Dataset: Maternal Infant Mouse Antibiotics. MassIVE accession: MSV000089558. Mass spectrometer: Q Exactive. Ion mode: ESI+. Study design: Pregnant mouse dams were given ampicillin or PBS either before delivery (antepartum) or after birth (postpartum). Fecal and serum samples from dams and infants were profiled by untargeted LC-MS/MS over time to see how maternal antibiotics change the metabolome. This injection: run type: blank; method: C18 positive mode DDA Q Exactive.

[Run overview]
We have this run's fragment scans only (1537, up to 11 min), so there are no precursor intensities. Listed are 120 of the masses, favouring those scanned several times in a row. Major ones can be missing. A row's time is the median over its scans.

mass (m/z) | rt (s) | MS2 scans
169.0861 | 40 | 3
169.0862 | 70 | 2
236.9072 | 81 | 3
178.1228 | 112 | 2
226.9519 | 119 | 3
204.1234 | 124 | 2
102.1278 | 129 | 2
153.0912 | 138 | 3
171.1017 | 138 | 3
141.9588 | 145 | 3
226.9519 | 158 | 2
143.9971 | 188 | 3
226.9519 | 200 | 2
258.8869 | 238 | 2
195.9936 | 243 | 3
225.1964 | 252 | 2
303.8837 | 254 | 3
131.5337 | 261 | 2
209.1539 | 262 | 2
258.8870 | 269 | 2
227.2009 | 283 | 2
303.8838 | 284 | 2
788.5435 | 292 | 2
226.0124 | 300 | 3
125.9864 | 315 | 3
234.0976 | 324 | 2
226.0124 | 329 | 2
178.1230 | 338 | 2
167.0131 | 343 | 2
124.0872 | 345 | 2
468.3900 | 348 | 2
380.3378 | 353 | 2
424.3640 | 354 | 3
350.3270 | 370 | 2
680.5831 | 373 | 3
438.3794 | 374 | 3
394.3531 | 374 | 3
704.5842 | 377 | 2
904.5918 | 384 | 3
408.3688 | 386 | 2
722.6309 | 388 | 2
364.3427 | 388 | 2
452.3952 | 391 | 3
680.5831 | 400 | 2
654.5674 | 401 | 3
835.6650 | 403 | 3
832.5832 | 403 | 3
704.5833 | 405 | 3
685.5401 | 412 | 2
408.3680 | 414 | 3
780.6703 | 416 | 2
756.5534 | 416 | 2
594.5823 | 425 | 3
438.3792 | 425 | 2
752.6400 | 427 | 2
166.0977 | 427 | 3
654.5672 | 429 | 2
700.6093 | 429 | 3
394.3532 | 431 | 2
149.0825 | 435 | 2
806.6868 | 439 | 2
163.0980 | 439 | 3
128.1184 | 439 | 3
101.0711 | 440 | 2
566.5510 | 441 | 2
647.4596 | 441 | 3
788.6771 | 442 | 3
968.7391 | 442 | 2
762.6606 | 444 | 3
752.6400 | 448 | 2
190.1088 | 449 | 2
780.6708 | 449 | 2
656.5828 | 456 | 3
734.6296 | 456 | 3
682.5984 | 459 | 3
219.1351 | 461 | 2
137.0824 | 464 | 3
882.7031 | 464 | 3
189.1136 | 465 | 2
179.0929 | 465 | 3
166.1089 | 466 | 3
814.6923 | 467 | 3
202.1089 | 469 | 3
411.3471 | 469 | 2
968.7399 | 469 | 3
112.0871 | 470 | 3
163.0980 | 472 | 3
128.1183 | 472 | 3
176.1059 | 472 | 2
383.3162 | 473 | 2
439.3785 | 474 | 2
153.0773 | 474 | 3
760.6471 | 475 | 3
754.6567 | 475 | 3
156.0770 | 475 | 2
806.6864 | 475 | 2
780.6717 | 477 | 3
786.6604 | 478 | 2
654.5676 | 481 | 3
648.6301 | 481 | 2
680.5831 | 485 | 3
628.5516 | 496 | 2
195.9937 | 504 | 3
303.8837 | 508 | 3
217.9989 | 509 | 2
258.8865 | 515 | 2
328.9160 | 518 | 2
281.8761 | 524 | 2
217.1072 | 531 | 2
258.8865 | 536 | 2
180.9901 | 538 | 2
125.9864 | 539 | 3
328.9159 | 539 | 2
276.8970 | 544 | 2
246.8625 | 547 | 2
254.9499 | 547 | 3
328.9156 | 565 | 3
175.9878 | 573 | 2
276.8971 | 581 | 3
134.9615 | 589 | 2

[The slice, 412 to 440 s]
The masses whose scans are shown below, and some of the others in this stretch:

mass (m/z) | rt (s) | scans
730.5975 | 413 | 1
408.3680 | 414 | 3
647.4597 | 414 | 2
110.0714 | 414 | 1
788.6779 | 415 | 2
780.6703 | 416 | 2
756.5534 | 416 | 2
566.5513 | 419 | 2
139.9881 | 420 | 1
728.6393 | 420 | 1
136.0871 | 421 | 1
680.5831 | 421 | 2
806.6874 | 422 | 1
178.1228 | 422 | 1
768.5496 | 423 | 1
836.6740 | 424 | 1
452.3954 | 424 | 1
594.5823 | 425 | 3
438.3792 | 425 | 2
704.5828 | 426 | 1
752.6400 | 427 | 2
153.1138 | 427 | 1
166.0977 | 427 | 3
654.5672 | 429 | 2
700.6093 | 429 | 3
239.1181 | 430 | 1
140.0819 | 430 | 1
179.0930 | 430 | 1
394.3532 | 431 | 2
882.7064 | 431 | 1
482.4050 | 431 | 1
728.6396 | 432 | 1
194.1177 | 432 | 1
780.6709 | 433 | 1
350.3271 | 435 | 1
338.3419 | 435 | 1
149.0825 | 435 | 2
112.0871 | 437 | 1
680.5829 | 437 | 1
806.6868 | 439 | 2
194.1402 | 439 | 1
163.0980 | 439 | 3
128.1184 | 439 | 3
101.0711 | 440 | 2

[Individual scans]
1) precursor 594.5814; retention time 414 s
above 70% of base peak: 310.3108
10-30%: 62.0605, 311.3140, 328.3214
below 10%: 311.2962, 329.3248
Likely formula C38H75NO3 ([M+H]+, ion C38H76NO3+). Class: Fatty Acyls.
Fragment ions: 62.0605 C2H8NO+ | 310.3108 C20H40NO+ | 328.3214 C20H42NO2+
Possible structures for C38H75NO3 [M+H]+ (probability): 2-(octadecanoylamino)ethyl octadecanoate, CCCCCCCCCCCCCCCCCC(=O)NCCOC(=O)CCCCCCCCCCCCCCCCC: 18% | N-(2-hydroxyethyl)-N-octadecanoyloctadecanamide, CCCCCCCCCCCCCCCCCC(=O)N(CCO)C(=O)CCCCCCCCCCCCCCCCC: 3% | other: 79%

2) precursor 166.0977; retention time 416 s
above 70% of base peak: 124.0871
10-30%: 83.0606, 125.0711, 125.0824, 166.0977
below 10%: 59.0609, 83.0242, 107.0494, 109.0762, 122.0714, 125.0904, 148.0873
Likely formula C8H11N3O ([M+H]+, ion C8H12N3O+).
Fragment ions: 59.0609 C2H7N2+ | 83.0242 C3H3N2O+ loss of C5H9N | 83.0606 C4H7N2+ loss of C4H5NO | 107.0494 C7H7O+ loss of CH5N3 | 109.0762 C6H9N2+ loss of C2H3NO | 122.0714 C6H8N3+ loss of C2H4O | 124.0871 C6H10N3+ loss of C2H2O | 125.0711 C6H9N2O+ loss of C2H3N | 148.0873 C8H10N3+ loss of H2O | 166.0977 C8H12N3O+ precursor
Possible structures for C8H11N3O [M+H]+ (probability): N-(2,5-dimethylpyrimidin-4-yl)acetamide, CC(=O)Nc1nc(C)ncc1C (in silico): 9% | CC(=O)Nc1cnc(C)nc1C (in silico): 4% | CC(=O)Nc1nc(C)cnc1C (in silico): 4% | other: 83%

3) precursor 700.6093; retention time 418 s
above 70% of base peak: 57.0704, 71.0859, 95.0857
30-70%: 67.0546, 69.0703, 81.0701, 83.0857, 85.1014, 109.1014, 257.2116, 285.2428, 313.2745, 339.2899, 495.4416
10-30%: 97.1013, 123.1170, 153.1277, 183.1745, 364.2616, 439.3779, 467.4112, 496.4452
Best ion formula, uncertain: C41H82NO7+.
Fragment ions: 57.0704 C4H9+ | 67.0546 C5H7+ | 69.0703 C5H9+ | 71.0859 C5H11+ | 81.0701 C6H9+ | 83.0857 C6H11+ | 85.1014 C6H13+ | 95.0857 C7H11+ | 97.1013 C7H13+ | 109.1014 C8H13+ | 123.1170 C9H15+ | 153.1277 C10H17O+ | 183.1745 C12H23O+ | 257.2116 C15H29O3+ | 285.2428 C17H33O3+ | 313.2745 C19H37O3+ | 339.2899 C21H39O3+ | 364.2616 C22H36O4+• | 439.3779 C27H51O4+ | 467.4112 C29H55O4+ | 495.4416 C31H59O4+

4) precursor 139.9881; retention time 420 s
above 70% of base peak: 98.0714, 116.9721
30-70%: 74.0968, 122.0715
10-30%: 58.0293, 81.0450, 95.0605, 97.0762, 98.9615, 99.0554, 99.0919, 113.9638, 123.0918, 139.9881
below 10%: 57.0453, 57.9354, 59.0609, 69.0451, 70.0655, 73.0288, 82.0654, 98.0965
By mass alone: 73.0288 C3H5O2+.

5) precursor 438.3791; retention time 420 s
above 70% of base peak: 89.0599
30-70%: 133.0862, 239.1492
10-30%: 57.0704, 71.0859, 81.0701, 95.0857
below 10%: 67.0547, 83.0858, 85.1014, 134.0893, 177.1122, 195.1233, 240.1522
Likely formula C23H48O6 ([M+NH4]+, ion C23H52NO6+).
Fragment ions: 57.0704 C4H9+ | 67.0547 C5H7+ | 71.0859 C5H11+ | 81.0701 C6H9+ | 83.0858 C6H11+ | 85.1014 C6H13+ | 95.0857 C7H11+ | 195.1233 C8H19O5+ | 239.1492 C10H23O6+
Possible structures for C23H48O6 [M+NH4]+ (probability): 2-[2-[2-[2-(2-tridecoxyethoxy)ethoxy]ethoxy]ethoxy]ethanol, CCCCCCCCCCCCCOCCOCCOCCOCCOCCO: 13% | CCCCCCCCCCCC(C)OCCOCCOCCOCCOCCO (in silico): 8% | CCCCCCCC(CCCCC)OCCOCCOCCOCCOCCO: 3% | other: 76%

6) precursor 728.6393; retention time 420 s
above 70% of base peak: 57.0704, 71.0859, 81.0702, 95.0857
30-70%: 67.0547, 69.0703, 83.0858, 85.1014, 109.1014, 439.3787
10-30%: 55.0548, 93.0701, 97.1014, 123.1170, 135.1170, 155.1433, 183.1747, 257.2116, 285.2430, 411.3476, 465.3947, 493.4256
Formula candidates: C43H86NO7+, score 0.63. If C43H86NO7+: peaks explained: 439.3787 C27H51O4+, 411.3476 C25H47O4+, 285.2430 C17H33O3+, 257.2116 C15H29O3+, 183.1747 C12H23O+, 155.1433 C10H19O+, 135.1170 C10H15+, 123.1170 C9H15+, 109.1014 C8H13+, 97.1014 C7H13+, 95.0857 C7H11+, 93.0701 C7H9+, 85.1014 C6H13+, 83.0858 C6H11+, 81.0702 C6H9+, 71.0859 C5H11+, 69.0703 C5H9+, 67.0547 C5H7+, 57.0704 C4H9+, 55.0548 C4H7+.

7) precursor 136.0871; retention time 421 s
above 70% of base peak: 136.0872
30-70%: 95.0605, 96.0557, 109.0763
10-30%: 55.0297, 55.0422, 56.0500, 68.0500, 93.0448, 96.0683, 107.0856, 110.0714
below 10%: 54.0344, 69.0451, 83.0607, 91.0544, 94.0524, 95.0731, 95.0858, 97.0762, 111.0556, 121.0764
Best ion formula, uncertain: C7H10N3+.
Fragment ions: 54.0344 C3H4N+ loss of C4H6N2 | 55.0297 C2H3N2+ loss of C5H7N | 56.0500 C3H6N+ loss of C4H4N2 | 68.0500 C4H6N+ loss of C3H4N2 | 69.0451 C3H5N2+ loss of C4H5N | 83.0607 C4H7N2+ loss of C3H3N | 93.0448 C5H5N2+ loss of C2H5N | 95.0605 C5H7N2+ loss of C2H3N | 96.0557 C4H6N3+ loss of C3H4 | 97.0762 C5H9N2+ loss of C2HN | 109.0763 C6H9N2+ loss of HCN | 110.0714 C5H8N3+ loss of C2H2 | 136.0872 C7H10N3+ precursor

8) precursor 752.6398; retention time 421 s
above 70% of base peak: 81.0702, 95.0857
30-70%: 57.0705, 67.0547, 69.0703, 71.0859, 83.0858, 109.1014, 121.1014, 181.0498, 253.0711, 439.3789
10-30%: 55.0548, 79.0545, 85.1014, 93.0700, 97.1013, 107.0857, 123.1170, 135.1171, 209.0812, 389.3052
Best ion formula, uncertain: C45H86NO7+.
Fragment ions: 55.0548 C4H7+ | 57.0705 C4H9+ | 67.0547 C5H7+ | 69.0703 C5H9+ | 71.0859 C5H11+ | 79.0545 C6H7+ | 81.0702 C6H9+ | 83.0858 C6H11+ | 85.1014 C6H13+ | 93.0700 C7H9+ | 95.0857 C7H11+ | 97.1013 C7H13+ | 107.0857 C8H11+ | 109.1014 C8H13+ | 121.1014 C9H13+ | 123.1170 C9H15+ | 135.1171 C10H15+ | 181.0498 C9H9O4+ | 209.0812 C11H13O4+ | 253.0711 C12H13O6+ | 389.3052 C25H41O3+ | 439.3789 C27H51O4+

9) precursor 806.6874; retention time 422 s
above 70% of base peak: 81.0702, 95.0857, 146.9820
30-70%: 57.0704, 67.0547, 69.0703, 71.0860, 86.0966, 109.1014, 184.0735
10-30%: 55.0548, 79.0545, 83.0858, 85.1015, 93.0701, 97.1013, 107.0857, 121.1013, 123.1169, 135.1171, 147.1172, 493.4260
By mass alone: 147.1172 C11H15+, 135.1171 C10H15+, 123.1169 C9H15+, 121.1013 C9H13+, 109.1014 C8H13+, 107.0857 C8H11+, 97.1013 C7H13+, 95.0857 C7H11+, 93.0701 C7H9+, 86.0966 C5H12N+, 85.1015 C6H13+, 83.0858 C6H11+, 81.0702 C6H9+, 79.0545 C6H7+, 71.0860 C5H11+, 69.0703 C5H9+, 67.0547 C5H7+, 57.0704 C4H9+, 55.0548 C4H7+.

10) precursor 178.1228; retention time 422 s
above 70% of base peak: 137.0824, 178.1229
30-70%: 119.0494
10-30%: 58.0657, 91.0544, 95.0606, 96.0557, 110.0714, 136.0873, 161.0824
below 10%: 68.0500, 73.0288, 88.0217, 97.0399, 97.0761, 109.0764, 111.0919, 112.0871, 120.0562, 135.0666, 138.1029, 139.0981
The ion is C11H16NO+.

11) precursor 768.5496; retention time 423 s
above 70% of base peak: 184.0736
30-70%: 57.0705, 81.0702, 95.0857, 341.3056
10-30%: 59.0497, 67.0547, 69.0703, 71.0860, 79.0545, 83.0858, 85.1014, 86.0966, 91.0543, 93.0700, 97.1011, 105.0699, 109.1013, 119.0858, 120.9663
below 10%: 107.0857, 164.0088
By mass alone: 119.0858 C9H11+, 109.1013 C8H13+, 107.0857 C8H11+, 105.0699 C8H9+, 97.1011 C7H13+, 95.0857 C7H11+, 93.0700 C7H9+, 91.0543 C7H7+, 86.0966 C5H12N+, 85.1014 C6H13+, 83.0858 C6H11+, 81.0702 C6H9+, 79.0545 C6H7+, 71.0860 C5H11+, 69.0703 C5H9+, 67.0547 C5H7+, 59.0497 C3H7O+, 57.0705 C4H9+.

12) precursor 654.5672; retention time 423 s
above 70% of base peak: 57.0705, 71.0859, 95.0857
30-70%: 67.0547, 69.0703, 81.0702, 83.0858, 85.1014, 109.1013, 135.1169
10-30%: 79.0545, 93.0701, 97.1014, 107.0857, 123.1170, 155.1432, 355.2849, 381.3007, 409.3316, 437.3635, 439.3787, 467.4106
Best ion formula, uncertain: C39H76NO6+.
Fragment ions: 57.0705 C4H9+ | 67.0547 C5H7+ | 69.0703 C5H9+ | 71.0859 C5H11+ | 79.0545 C6H7+ | 81.0702 C6H9+ | 83.0858 C6H11+ | 85.1014 C6H13+ | 93.0701 C7H9+ | 95.0857 C7H11+ | 97.1014 C7H13+ | 107.0857 C8H11+ | 109.1013 C8H13+ | 123.1170 C9H15+ | 135.1169 C10H15+ | 155.1432 C10H19O+ | 355.2849 C21H39O4+ | 381.3007 C23H41O4+ | 409.3316 C25H45O4+ | 437.3635 C27H49O4+ | 439.3787 C27H51O4+ | 467.4106 C29H55O4+

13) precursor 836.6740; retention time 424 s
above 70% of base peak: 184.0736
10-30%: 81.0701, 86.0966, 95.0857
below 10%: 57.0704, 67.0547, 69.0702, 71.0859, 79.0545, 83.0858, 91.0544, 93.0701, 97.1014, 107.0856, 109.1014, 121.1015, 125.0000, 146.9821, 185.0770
By mass alone: 109.1014 C8H13+, 95.0857 C7H11+, 93.0701 C7H9+, 86.0966 C5H12N+, 83.0858 C6H11+, 81.0701 C6H9+, 71.0859 C5H11+, 67.0547 C5H7+, 57.0704 C4H9+.

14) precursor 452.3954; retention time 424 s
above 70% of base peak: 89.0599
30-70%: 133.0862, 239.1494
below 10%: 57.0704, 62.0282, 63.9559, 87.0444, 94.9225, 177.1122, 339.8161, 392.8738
[M+NH4]+ of C24H50O6; probably CCCCCCCCCCCCCCOCCOCCOCCOCCOCCO or a near isomer.
Fragment ions: 57.0704 C4H9+ | 87.0444 C4H7O2+ | 239.1494 C10H23O6+

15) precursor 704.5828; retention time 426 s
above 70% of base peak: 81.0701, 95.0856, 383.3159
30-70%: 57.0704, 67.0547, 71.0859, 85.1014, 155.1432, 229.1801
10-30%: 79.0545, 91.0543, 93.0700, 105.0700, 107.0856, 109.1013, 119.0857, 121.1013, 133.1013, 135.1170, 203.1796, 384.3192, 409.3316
Likely formula C43H74O6 ([M+NH4]+, ion C43H78NO6+).
Fragment ions: 57.0704 C4H9+ | 67.0547 C5H7+ | 71.0859 C5H11+ | 79.0545 C6H7+ | 81.0701 C6H9+ | 85.1014 C6H13+ | 91.0543 C7H7+ | 93.0700 C7H9+ | 95.0856 C7H11+ | 105.0700 C8H9+ | 107.0856 C8H11+ | 109.1013 C8H13+ | 119.0857 C9H11+ | 121.1013 C9H13+ | 133.1013 C10H13+ | 135.1170 C10H15+ | 155.1432 C10H19O+ | 203.1796 C15H23+ | 229.1801 C13H25O3+ | 383.3159 C23H43O4+ | 409.3316 C25H45O4+

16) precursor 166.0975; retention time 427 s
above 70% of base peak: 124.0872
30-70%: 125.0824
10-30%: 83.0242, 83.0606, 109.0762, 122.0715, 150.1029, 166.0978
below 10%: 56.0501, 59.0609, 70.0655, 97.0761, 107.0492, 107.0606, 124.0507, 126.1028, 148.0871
Likely formula C8H11N3O ([M+H]+, ion C8H12N3O+).
Fragment ions: 56.0501 C3H6N+ | 59.0609 C2H7N2+ | 70.0655 C4H8N+ loss of C4H4N2O | 83.0242 C3H3N2O+ loss of C5H9N | 83.0606 C4H7N2+ loss of C4H5NO | 97.0761 C5H9N2+ loss of C3H3NO | 107.0492 C7H7O+ loss of CH5N3 | 107.0606 C6H7N2+ loss of C2H5NO | 109.0762 C6H9N2+ loss of C2H3NO | 122.0715 C6H8N3+ loss of C2H4O | 124.0507 C5H6N3O+ loss of C3H6 | 124.0872 C6H10N3+ loss of C2H2O | 148.0871 C8H10N3+ loss of H2O | 166.0978 C8H12N3O+ precursor
Possible structures for C8H11N3O [M+H]+ (probability): N-(2,5-dimethylpyrimidin-4-yl)acetamide, CC(=O)Nc1nc(C)ncc1C (in silico): 9% | CC(=O)Nc1cnc(C)nc1C (in silico): 4% | CC(=O)Nc1nc(C)cnc1C (in silico): 4% | other: 83%

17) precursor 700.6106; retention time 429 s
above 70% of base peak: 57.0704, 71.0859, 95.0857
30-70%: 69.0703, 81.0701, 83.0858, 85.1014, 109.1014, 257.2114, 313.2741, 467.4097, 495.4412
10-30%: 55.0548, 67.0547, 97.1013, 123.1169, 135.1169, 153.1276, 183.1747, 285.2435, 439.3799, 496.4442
Best ion formula, uncertain: C41H82NO7+.
Fragment ions: 55.0548 C4H7+ | 57.0704 C4H9+ | 67.0547 C5H7+ | 69.0703 C5H9+ | 71.0859 C5H11+ | 81.0701 C6H9+ | 83.0858 C6H11+ | 85.1014 C6H13+ | 95.0857 C7H11+ | 97.1013 C7H13+ | 109.1014 C8H13+ | 123.1169 C9H15+ | 135.1169 C10H15+ | 153.1276 C10H17O+ | 183.1747 C12H23O+ | 257.2114 C15H29O3+ | 285.2435 C17H33O3+ | 313.2741 C19H37O3+ | 439.3799 C27H51O4+ | 467.4097 C29H55O4+ | 495.4412 C31H59O4+

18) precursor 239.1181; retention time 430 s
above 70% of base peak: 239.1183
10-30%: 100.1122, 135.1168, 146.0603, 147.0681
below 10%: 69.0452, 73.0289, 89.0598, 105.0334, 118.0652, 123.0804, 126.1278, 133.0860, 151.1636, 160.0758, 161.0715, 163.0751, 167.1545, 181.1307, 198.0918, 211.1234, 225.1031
Likely formula C15H14N2O ([M+H]+, ion C15H15N2O+). This scan alone may not settle the call.
Fragment ions: 69.0452 C3H5N2+ | 105.0334 C7H5O+ | 118.0652 C8H8N+ | 123.0804 C8H11O+ | 146.0603 C9H8NO+ loss of C6H7N | 147.0681 C9H9NO+• | 160.0758 C10H10NO+ loss of C5H5N | 161.0715 C9H9N2O+ loss of C6H6 | 198.0918 C13H12NO+ loss of C2H3N | 211.1234 C14H15N2+ loss of CO | 225.1031 C14H13N2O+ loss of CH2 | 239.1183 C15H15N2O+ precursor

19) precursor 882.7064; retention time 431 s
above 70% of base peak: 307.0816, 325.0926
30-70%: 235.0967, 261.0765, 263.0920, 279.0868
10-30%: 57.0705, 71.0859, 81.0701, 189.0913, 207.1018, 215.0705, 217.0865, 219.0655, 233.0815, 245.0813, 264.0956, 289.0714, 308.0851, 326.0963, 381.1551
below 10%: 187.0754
By mass alone: 81.0701 C6H9+, 71.0859 C5H11+, 57.0705 C4H9+.

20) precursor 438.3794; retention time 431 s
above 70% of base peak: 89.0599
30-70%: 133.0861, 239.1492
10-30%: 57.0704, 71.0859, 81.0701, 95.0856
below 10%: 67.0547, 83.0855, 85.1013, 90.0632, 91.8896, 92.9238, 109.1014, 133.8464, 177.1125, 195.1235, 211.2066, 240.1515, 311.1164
Likely formula C23H48O6 ([M+NH4]+, ion C23H52NO6+).
Fragment ions: 57.0704 C4H9+ | 67.0547 C5H7+ | 71.0859 C5H11+ | 81.0701 C6H9+ | 83.0855 C6H11+ | 85.1013 C6H13+ | 95.0856 C7H11+ | 109.1014 C8H13+ | 195.1235 C8H19O5+ | 211.2066 C14H27O+ | 239.1492 C10H23O6+
Possible structures for C23H48O6 [M+NH4]+ (probability): 2-[2-[2-[2-(2-tridecoxyethoxy)ethoxy]ethoxy]ethoxy]ethanol, CCCCCCCCCCCCCOCCOCCOCCOCCOCCO: 13% | CCCCCCCCCCCC(C)OCCOCCOCCOCCOCCO (in silico): 8% | CCCCCCCC(CCCCC)OCCOCCOCCOCCOCCO: 3% | other: 76%

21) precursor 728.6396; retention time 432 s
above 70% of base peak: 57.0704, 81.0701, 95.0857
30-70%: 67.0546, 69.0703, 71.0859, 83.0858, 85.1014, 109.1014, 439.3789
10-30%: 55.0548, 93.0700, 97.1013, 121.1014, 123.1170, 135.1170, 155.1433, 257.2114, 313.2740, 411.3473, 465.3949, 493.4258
Formula candidates: C43H86NO7+, score 0.78. If C43H86NO7+: fragment formulas: 439.3789 C27H51O4+, 411.3473 C25H47O4+, 313.2740 C19H37O3+, 257.2114 C15H29O3+, 155.1433 C10H19O+, 135.1170 C10H15+, 123.1170 C9H15+, 121.1014 C9H13+, 109.1014 C8H13+, 97.1013 C7H13+, 95.0857 C7H11+, 93.0700 C7H9+, 85.1014 C6H13+, 83.0858 C6H11+, 81.0701 C6H9+, 71.0859 C5H11+, 69.0703 C5H9+, 67.0546 C5H7+, 57.0704 C4H9+, 55.0548 C4H7+.

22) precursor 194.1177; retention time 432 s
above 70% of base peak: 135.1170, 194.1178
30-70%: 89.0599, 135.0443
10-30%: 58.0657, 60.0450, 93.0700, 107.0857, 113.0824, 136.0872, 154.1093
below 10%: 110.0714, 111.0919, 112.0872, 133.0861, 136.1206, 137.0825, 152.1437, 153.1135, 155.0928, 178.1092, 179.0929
Best ion formula, uncertain: C11H16NO2+. This spectrum alone may not be enough to confirm it.
Fragment ions: 58.0657 C3H8N+ | 60.0450 C2H6NO+ | 93.0700 C7H9+ | 107.0857 C8H11+ loss of C3H5NO2 | 135.0443 C8H7O2+ loss of C3H9N | 135.1170 C10H15+ loss of CHNO2 | 194.1178 C11H16NO2+ precursor

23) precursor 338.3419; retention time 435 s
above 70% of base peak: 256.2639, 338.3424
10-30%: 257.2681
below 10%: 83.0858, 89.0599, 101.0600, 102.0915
[M+H]+ of C22H43NO; probably N-cyclohexylhexadecanamide, CCCCCCCCCCCCCCCC(=O)NC1CCCCC1 or a near isomer.
Fragment ions: 83.0858 C6H11+ | 102.0915 C5H12NO+ | 256.2639 C16H34NO+ loss of C6H10 | 338.3424 C22H44NO+ precursor

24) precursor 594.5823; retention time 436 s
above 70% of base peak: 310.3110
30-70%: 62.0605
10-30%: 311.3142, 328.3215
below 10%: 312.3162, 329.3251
Likely formula C38H75NO3 ([M+H]+, ion C38H76NO3+).
Fragment ions: 62.0605 C2H8NO+ | 310.3110 C20H40NO+ | 328.3215 C20H42NO2+
Possible structures for C38H75NO3 [M+H]+ (probability): 2-(octadecanoylamino)ethyl octadecanoate, CCCCCCCCCCCCCCCCCC(=O)NCCOC(=O)CCCCCCCCCCCCCCCCC: 19% | N-(2-hydroxyethyl)-N-octadecanoyloctadecanamide, CCCCCCCCCCCCCCCCCC(=O)N(CCO)C(=O)CCCCCCCCCCCCCCCCC: 12% | other: 69%

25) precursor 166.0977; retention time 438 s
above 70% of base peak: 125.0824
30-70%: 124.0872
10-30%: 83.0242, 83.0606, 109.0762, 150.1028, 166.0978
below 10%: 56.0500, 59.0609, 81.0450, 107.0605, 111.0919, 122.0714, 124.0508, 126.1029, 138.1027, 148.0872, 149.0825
Best ion formula, uncertain: C8H12N3O+.
Fragment ions: 56.0500 C3H6N+ | 59.0609 C2H7N2+ | 81.0450 C4H5N2+ loss of C4H7NO | 83.0242 C3H3N2O+ loss of C5H9N | 83.0606 C4H7N2+ loss of C4H5NO | 107.0605 C6H7N2+ loss of C2H5NO | 109.0762 C6H9N2+ loss of C2H3NO | 111.0919 C6H11N2+ loss of C2HNO | 122.0714 C6H8N3+ loss of C2H4O | 124.0508 C5H6N3O+ loss of C3H6 | 124.0872 C6H10N3+ loss of C2H2O | 138.1027 C7H12N3+ loss of CO | 148.0872 C8H10N3+ loss of H2O | 166.0978 C8H12N3O+ precursor

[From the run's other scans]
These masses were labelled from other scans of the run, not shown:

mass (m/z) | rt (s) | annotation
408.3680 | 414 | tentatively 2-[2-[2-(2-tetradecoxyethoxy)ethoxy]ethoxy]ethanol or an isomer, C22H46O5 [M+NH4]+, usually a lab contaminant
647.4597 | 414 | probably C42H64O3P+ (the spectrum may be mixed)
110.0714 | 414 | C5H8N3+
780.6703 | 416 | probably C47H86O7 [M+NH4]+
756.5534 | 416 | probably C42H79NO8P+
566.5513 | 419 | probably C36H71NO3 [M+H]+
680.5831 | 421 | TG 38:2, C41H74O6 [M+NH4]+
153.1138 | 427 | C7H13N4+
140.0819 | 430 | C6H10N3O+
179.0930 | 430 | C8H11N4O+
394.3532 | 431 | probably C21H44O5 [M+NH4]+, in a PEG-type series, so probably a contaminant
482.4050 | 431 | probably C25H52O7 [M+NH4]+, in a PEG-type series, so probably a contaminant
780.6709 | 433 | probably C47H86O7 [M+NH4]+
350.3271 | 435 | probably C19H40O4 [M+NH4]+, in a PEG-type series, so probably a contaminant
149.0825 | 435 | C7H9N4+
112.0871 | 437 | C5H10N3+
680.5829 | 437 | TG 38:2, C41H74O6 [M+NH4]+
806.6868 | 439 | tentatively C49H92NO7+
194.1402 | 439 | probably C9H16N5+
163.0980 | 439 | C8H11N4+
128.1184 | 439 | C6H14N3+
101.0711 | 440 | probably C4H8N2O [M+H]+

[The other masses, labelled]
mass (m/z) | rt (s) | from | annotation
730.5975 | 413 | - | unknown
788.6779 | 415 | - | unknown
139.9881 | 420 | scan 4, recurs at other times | unknown (perhaps background, or a peak's tail)
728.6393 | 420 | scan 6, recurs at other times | unknown (perhaps background, or a peak's tail)
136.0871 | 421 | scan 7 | tentatively C7H10N3+
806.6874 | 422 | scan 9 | unknown
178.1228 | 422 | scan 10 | probably C11H16NO+
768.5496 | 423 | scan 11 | unknown
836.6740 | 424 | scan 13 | unknown
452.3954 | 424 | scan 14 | likely CCCCCCCCCCCCCCOCCOCCOCCOCCOCCO or an isomer, C24H50O6 [M+NH4]+, usually a lab contaminant
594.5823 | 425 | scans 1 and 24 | probably C38H75NO3 [M+H]+
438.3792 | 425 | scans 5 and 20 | probably C23H48O6 [M+NH4]+, in a PEG-type series, so probably a contaminant
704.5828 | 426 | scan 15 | probably C43H74O6 [M+NH4]+
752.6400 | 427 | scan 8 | tentatively C45H86NO7+
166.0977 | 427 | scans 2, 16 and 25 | probably C8H11N3O [M+H]+
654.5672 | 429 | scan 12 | tentatively C39H76NO6+
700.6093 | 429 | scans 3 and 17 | tentatively C41H82NO7+
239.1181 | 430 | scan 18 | probably C15H14N2O [M+H]+
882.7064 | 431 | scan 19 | unknown
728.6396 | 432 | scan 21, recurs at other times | unknown (perhaps background, or a peak's tail)
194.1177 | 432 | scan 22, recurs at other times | tentatively C11H16NO2+ (perhaps background, or a peak's tail)
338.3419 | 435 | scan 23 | likely N-cyclohexylhexadecanamide or an isomer, C22H43NO [M+H]+, usually a lab contaminant